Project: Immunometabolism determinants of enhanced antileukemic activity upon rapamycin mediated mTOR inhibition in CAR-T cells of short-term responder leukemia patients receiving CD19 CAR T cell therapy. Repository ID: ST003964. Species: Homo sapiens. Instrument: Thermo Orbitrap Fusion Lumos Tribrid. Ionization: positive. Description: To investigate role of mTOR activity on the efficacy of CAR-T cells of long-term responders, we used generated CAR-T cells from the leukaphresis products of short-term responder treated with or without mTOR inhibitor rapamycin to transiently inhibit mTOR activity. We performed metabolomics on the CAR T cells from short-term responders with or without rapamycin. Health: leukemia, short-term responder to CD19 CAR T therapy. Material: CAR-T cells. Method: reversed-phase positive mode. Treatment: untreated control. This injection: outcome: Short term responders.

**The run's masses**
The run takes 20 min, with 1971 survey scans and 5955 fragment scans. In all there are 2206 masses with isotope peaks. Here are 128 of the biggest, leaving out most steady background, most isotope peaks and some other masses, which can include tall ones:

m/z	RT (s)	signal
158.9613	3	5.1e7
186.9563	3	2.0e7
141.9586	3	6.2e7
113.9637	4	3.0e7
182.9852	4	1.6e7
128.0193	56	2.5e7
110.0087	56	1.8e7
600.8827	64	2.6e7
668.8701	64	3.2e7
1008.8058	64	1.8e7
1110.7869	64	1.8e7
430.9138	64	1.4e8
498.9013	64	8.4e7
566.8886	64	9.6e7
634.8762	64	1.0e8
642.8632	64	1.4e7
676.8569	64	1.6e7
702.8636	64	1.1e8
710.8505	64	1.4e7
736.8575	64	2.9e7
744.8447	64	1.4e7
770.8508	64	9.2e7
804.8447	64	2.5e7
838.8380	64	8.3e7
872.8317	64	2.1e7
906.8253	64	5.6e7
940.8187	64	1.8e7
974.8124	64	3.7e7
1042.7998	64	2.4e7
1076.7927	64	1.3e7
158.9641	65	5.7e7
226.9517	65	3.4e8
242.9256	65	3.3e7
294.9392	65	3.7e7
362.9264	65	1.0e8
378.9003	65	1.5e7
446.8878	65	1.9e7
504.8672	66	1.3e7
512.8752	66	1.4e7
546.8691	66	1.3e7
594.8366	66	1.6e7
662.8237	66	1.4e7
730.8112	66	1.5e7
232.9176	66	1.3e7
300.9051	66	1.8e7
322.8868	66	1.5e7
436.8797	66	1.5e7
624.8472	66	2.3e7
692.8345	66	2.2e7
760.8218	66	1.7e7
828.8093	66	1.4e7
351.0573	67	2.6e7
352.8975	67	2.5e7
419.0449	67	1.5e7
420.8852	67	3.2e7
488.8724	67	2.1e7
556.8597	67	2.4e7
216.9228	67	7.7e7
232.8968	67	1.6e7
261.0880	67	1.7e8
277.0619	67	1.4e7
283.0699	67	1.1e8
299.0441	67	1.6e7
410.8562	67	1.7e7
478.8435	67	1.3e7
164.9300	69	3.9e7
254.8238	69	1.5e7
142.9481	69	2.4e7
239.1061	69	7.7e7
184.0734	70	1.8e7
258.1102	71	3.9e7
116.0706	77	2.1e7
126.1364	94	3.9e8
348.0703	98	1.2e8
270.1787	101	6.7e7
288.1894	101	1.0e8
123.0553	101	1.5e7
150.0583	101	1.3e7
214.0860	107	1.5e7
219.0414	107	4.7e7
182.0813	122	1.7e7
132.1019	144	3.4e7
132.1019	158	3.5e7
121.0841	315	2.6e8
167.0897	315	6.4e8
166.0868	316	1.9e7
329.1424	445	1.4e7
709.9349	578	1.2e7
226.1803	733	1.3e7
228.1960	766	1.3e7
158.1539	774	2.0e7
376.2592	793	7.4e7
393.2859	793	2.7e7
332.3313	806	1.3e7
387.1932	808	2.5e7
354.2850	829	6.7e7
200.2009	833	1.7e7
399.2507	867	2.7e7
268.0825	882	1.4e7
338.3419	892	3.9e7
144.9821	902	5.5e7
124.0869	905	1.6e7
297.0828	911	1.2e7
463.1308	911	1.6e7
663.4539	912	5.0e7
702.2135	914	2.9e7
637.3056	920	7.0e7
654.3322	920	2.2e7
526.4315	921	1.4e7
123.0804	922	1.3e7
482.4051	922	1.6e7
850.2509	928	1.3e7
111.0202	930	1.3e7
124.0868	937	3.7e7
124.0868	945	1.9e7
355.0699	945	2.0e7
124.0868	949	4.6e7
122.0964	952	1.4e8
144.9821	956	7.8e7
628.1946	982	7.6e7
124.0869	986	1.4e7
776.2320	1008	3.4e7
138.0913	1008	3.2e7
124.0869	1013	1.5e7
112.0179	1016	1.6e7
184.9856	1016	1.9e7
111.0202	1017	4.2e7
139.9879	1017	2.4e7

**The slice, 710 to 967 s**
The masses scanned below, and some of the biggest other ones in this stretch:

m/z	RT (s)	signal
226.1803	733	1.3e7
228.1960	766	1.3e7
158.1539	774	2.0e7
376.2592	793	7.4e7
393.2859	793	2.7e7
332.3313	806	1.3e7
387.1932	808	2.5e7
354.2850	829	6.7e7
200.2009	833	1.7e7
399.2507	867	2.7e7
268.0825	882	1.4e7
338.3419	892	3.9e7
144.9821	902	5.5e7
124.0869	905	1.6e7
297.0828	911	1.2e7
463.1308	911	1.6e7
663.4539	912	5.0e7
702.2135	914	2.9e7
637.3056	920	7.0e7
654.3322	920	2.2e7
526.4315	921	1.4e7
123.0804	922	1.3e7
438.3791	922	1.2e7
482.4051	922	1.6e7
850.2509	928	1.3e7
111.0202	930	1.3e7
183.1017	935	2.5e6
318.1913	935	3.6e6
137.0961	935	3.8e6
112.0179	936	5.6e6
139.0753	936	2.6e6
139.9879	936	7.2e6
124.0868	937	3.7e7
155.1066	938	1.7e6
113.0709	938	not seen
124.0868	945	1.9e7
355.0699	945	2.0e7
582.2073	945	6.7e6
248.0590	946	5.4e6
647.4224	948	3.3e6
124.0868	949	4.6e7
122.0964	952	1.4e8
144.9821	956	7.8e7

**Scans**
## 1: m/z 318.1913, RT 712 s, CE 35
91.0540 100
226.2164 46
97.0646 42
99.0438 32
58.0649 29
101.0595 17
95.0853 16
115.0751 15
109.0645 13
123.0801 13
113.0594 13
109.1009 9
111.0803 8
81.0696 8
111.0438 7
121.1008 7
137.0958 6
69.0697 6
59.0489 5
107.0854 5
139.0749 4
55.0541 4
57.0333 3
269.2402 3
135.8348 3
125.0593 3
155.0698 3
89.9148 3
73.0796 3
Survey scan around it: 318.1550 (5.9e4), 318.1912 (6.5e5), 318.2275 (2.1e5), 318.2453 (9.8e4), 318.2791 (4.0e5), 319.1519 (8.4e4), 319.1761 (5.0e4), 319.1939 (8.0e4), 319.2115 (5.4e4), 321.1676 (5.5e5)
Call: The ion is C15H28NO6+. A better scan would help confirm this. The spectrum may be mixed.

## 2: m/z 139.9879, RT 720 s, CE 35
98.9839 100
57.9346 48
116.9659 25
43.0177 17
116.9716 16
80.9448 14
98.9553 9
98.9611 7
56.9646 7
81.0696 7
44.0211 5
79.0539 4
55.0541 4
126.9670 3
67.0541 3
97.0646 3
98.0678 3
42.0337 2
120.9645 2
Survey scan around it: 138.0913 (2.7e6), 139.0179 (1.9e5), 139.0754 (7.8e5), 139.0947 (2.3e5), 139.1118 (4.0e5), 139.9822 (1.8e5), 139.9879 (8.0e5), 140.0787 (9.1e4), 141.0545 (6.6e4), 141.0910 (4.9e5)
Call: Likely inorganic or metal-containing ion. A better scan would help confirm this.

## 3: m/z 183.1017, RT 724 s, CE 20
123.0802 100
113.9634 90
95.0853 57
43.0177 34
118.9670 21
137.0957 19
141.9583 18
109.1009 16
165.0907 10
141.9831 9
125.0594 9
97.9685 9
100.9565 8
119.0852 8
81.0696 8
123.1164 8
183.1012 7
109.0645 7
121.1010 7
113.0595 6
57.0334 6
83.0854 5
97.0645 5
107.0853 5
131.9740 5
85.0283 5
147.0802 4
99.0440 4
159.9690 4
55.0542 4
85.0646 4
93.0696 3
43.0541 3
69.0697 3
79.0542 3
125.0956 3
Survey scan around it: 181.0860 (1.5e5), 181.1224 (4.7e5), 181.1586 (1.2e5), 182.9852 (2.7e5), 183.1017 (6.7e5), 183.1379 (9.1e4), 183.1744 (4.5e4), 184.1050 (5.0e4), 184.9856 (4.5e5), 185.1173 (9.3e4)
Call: Mass differences fit CH2O2 to 137.0957, C2H4O2 to 123.0802, C2H2O3 to 109.1009. Assigned ions: 123.0802 C8H11O+, 95.0853 C7H11+. Likely formula C10H14O3 ([M+H]+, ion C10H15O3+).

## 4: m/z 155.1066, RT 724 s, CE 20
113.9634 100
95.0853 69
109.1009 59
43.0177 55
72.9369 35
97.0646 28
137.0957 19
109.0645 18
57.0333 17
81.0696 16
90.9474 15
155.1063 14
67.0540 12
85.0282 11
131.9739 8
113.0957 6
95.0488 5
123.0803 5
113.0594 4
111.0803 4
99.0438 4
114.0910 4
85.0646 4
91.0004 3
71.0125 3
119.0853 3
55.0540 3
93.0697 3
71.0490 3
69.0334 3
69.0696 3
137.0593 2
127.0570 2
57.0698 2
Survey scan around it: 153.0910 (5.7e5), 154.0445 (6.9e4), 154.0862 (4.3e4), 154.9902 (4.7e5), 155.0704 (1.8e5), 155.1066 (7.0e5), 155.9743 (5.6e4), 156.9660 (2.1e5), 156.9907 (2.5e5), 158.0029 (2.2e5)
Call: Mass differences fit H2O to 137.0957, CH2O2 to 109.1009, C2H6O to 109.0645, C2H4O2 to 95.0853. Fragment formulas: 109.1009 C8H13+, 97.0646 C6H9O+, 95.0853 C7H11+, 43.0177 C2H3O+. The ion is C9H15O2+.
Chance of each structure:
- 5-pentyl-3H-furan-2-one, CCCCCC1=CCC(=O)O1 as [M+H]+: 9%
- 4-oxononanoic acid, CCCCCC(=O)CCC(=O)O as [M+H-H2O]+: 6%
- none of these: 85%

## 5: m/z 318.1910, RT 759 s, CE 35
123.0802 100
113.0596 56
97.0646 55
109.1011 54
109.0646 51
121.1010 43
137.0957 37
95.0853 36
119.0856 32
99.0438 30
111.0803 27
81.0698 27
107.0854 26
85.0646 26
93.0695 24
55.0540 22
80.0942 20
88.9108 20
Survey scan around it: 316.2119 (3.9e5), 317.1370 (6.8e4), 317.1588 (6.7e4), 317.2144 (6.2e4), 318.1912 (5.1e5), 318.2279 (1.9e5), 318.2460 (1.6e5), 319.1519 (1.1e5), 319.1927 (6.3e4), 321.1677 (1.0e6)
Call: Assigned product ions: 123.0802 C8H11O+, 113.0596 C6H9O2+. The ion is C15H28NO6+.

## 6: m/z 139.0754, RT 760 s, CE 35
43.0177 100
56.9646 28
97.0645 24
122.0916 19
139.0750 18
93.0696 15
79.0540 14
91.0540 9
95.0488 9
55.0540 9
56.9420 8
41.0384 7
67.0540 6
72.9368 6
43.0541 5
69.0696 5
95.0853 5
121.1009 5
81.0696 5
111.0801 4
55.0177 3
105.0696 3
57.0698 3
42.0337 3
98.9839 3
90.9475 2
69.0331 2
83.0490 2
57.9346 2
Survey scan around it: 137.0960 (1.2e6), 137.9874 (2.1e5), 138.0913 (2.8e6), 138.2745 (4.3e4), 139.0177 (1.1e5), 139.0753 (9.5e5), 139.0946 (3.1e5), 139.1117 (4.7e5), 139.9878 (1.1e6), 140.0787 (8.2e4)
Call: Fragments: 97.0645 C6H9O+, 93.0696 C7H9+, 79.0540 C6H7+, 43.0177 C2H3O+. Likely formula C8H10O2 ([M+H]+, ion C8H11O2+).
Chance of each structure for C8H10O2 [M+H]+:
- 3-Acetyl-2,5-dimethylfuran, CC(=O)c1cc(C)oc1C: 36%
- 2-Acetyl-3,5-dimethylfuran, CC(=O)c1oc(C)cc1C: 4%
- 1-(4-methylfuran-2-yl)propan-2-one, CC(=O)Cc1cc(C)co1: 3%
- none of these: 57%

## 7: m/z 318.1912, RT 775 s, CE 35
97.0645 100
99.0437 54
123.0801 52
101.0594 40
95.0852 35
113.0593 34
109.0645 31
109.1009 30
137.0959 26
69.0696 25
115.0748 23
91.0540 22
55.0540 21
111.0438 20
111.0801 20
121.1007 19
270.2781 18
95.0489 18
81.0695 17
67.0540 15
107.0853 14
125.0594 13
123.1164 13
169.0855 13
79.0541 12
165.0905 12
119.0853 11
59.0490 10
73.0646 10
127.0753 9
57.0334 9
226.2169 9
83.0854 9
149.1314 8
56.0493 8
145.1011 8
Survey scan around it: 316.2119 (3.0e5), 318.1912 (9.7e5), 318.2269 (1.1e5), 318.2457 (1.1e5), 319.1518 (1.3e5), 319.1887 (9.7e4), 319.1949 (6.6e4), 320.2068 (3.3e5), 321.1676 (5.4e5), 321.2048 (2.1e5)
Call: Peaks explained: 123.0801 C8H11O+, 113.0593 C6H9O2+, 101.0594 C5H9O2+, 99.0437 C5H7O2+, 97.0645 C6H9O+, 95.0852 C7H11+. Best ion formula, uncertain: C15H28NO6+.

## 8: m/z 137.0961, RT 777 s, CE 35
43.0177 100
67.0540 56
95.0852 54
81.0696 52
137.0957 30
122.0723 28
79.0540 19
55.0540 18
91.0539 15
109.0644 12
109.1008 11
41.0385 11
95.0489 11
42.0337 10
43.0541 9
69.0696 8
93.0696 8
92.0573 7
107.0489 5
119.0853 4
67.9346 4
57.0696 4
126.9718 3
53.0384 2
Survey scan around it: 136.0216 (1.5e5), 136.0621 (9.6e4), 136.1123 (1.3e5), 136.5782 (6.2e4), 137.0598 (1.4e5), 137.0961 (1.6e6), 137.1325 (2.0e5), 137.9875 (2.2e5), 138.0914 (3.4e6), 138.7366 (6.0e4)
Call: Appears at about the same time as scan 7, whose fragments include this mass, so it may be a piece broken off in the ion source. Without that clue: The ion is C9H13O+.

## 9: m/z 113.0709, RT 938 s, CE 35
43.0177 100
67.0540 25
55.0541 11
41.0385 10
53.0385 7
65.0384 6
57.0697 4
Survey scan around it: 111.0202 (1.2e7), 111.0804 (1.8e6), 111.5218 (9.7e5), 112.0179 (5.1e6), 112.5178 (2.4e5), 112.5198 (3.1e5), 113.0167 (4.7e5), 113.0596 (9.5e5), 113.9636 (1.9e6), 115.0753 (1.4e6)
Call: Fragment formulas: 55.0541 C4H7+, 43.0177 C2H3O+, 41.0385 C3H5+. Likely formula C5H8N2O ([M+H]+, ion C5H9N2O+).
Chance of each structure for C5H8N2O [M+H]+:
- 4,5-dimethyl-1,3-oxazol-2-amine, Cc1nc(N)oc1C: 8%
- CC(=O)CC1(C)N=N1 (in silico): 6%
- 1-(4,5-dihydro-1H-pyrazol-3-yl)ethanone, CC(=O)C1=NNCC1: 3%
- none of these: 83%

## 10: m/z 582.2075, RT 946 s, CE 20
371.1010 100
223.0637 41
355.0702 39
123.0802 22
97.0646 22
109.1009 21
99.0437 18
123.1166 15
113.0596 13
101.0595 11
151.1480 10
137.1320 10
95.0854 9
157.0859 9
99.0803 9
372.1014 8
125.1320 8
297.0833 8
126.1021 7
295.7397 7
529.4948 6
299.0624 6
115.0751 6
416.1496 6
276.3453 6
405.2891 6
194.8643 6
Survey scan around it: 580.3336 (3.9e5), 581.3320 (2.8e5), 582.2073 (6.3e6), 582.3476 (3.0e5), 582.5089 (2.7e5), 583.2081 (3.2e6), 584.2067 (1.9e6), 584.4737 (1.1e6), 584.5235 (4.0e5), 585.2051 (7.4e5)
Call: Small ions: 123.1166 C9H15+, 123.0802 C8H11O+, 109.1009 C8H13+, 99.0437 C5H7O2+, 97.0646 C6H9O+. No confident formula. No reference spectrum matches.

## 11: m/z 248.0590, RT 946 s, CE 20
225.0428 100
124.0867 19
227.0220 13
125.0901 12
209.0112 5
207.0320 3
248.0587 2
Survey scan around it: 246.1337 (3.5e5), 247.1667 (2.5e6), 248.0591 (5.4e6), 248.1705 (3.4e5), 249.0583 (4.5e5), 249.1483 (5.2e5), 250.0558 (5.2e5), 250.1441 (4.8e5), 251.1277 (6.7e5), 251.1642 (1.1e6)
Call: Likely siloxane background ion.

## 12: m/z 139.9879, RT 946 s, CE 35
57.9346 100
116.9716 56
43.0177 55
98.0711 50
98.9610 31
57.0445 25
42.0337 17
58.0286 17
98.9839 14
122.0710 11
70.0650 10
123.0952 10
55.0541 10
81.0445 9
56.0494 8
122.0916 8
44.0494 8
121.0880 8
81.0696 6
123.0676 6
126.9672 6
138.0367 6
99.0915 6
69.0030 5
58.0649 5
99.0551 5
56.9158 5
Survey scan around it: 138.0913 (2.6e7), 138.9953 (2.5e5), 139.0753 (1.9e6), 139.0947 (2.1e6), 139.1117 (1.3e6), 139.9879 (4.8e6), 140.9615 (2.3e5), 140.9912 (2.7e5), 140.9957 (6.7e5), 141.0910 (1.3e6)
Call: Likely inorganic or metal-containing ion. A better scan would help confirm this.

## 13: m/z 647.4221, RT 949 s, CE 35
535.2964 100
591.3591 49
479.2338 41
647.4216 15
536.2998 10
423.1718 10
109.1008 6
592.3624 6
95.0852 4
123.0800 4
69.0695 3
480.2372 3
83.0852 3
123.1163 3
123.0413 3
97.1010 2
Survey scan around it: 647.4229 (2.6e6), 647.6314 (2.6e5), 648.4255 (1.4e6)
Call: Mass differences fit C4H8 to 591.3591. Small ions: 109.1008 C8H13+. Ranked ion formulas (unconfirmed): C41H60O4P+ 0.38. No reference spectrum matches.

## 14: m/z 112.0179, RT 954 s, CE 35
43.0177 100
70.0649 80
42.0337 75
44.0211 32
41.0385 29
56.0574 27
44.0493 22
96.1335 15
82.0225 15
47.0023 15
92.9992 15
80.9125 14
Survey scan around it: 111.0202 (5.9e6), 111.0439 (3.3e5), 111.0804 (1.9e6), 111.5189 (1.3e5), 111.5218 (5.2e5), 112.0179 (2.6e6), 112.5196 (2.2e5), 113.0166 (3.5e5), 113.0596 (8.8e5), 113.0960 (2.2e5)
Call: No confident formula. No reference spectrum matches.

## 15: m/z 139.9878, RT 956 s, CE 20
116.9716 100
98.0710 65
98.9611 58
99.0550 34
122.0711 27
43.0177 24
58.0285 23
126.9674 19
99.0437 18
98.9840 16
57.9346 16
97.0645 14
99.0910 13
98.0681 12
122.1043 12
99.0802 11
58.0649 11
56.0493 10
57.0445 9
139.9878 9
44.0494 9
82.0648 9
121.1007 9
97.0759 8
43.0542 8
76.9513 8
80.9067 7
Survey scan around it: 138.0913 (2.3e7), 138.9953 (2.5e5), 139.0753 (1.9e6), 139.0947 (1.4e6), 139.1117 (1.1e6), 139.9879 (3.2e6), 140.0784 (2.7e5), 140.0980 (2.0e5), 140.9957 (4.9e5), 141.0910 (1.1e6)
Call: Likely inorganic or metal-containing ion. A better scan would help confirm this.

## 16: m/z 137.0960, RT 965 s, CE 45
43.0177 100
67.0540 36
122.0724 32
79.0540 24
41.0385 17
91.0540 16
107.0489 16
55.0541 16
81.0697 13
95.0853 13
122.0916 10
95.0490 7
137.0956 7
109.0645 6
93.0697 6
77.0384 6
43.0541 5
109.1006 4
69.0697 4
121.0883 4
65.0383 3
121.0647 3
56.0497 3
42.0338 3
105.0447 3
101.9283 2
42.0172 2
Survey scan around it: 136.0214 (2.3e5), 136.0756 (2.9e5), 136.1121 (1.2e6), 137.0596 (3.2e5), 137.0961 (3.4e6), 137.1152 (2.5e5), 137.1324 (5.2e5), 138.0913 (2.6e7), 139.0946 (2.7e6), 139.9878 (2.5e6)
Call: This mass peaks at the same time as that of scan 7, which has this ion among its fragments, so it may be a piece broken off in the ion source. Going by this scan only: Mass differences fit C2H2O to 95.0853, C2H6O to 91.0540. Likely formula C9H12O ([M+H]+, ion C9H13O+).

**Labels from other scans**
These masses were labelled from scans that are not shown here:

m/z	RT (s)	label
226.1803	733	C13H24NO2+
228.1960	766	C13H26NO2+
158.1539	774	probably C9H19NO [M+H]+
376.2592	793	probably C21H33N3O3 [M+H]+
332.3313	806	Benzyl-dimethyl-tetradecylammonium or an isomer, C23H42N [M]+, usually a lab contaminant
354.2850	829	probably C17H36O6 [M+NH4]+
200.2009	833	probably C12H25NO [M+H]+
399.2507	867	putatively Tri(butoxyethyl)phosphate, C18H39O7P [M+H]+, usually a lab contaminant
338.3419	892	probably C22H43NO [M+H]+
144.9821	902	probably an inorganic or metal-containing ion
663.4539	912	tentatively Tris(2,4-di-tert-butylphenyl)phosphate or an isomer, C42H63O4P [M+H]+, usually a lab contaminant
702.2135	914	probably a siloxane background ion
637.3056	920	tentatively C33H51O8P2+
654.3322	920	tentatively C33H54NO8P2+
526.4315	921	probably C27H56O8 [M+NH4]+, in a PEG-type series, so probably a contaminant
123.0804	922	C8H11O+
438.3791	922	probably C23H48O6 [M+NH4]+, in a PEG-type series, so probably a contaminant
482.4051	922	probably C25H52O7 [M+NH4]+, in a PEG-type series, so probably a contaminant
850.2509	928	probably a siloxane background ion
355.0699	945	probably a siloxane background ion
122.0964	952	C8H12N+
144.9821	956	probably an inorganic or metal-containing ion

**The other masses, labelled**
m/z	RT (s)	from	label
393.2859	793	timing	probably [M+NH4]+ of the molecule that gives 376.2592 (C21H33N3O3)
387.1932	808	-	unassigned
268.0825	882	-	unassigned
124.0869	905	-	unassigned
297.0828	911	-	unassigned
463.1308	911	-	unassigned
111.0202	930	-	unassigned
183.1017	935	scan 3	probably C10H14O3 [M+H]+
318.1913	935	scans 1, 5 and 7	probably C15H28NO6+ (the spectrum may be mixed)
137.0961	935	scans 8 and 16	probably C9H12O [M+H]+
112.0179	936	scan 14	unassigned
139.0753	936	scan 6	probably C8H10O2 [M+H]+
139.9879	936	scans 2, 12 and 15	probably an inorganic or metal-containing ion
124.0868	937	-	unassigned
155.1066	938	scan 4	C9H15O2+
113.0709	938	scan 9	probably C5H8N2O [M+H]+ (not in the survey scan, so doubtful)
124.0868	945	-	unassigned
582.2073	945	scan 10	unassigned
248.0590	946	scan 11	probably a siloxane background ion
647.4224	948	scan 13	unassigned
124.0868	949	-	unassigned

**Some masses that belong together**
- At 793 s, 2 masses probably come from one molecule, C21H33N3O3: 376.2592 [M+H]+ and 393.2859 [M+NH4]+.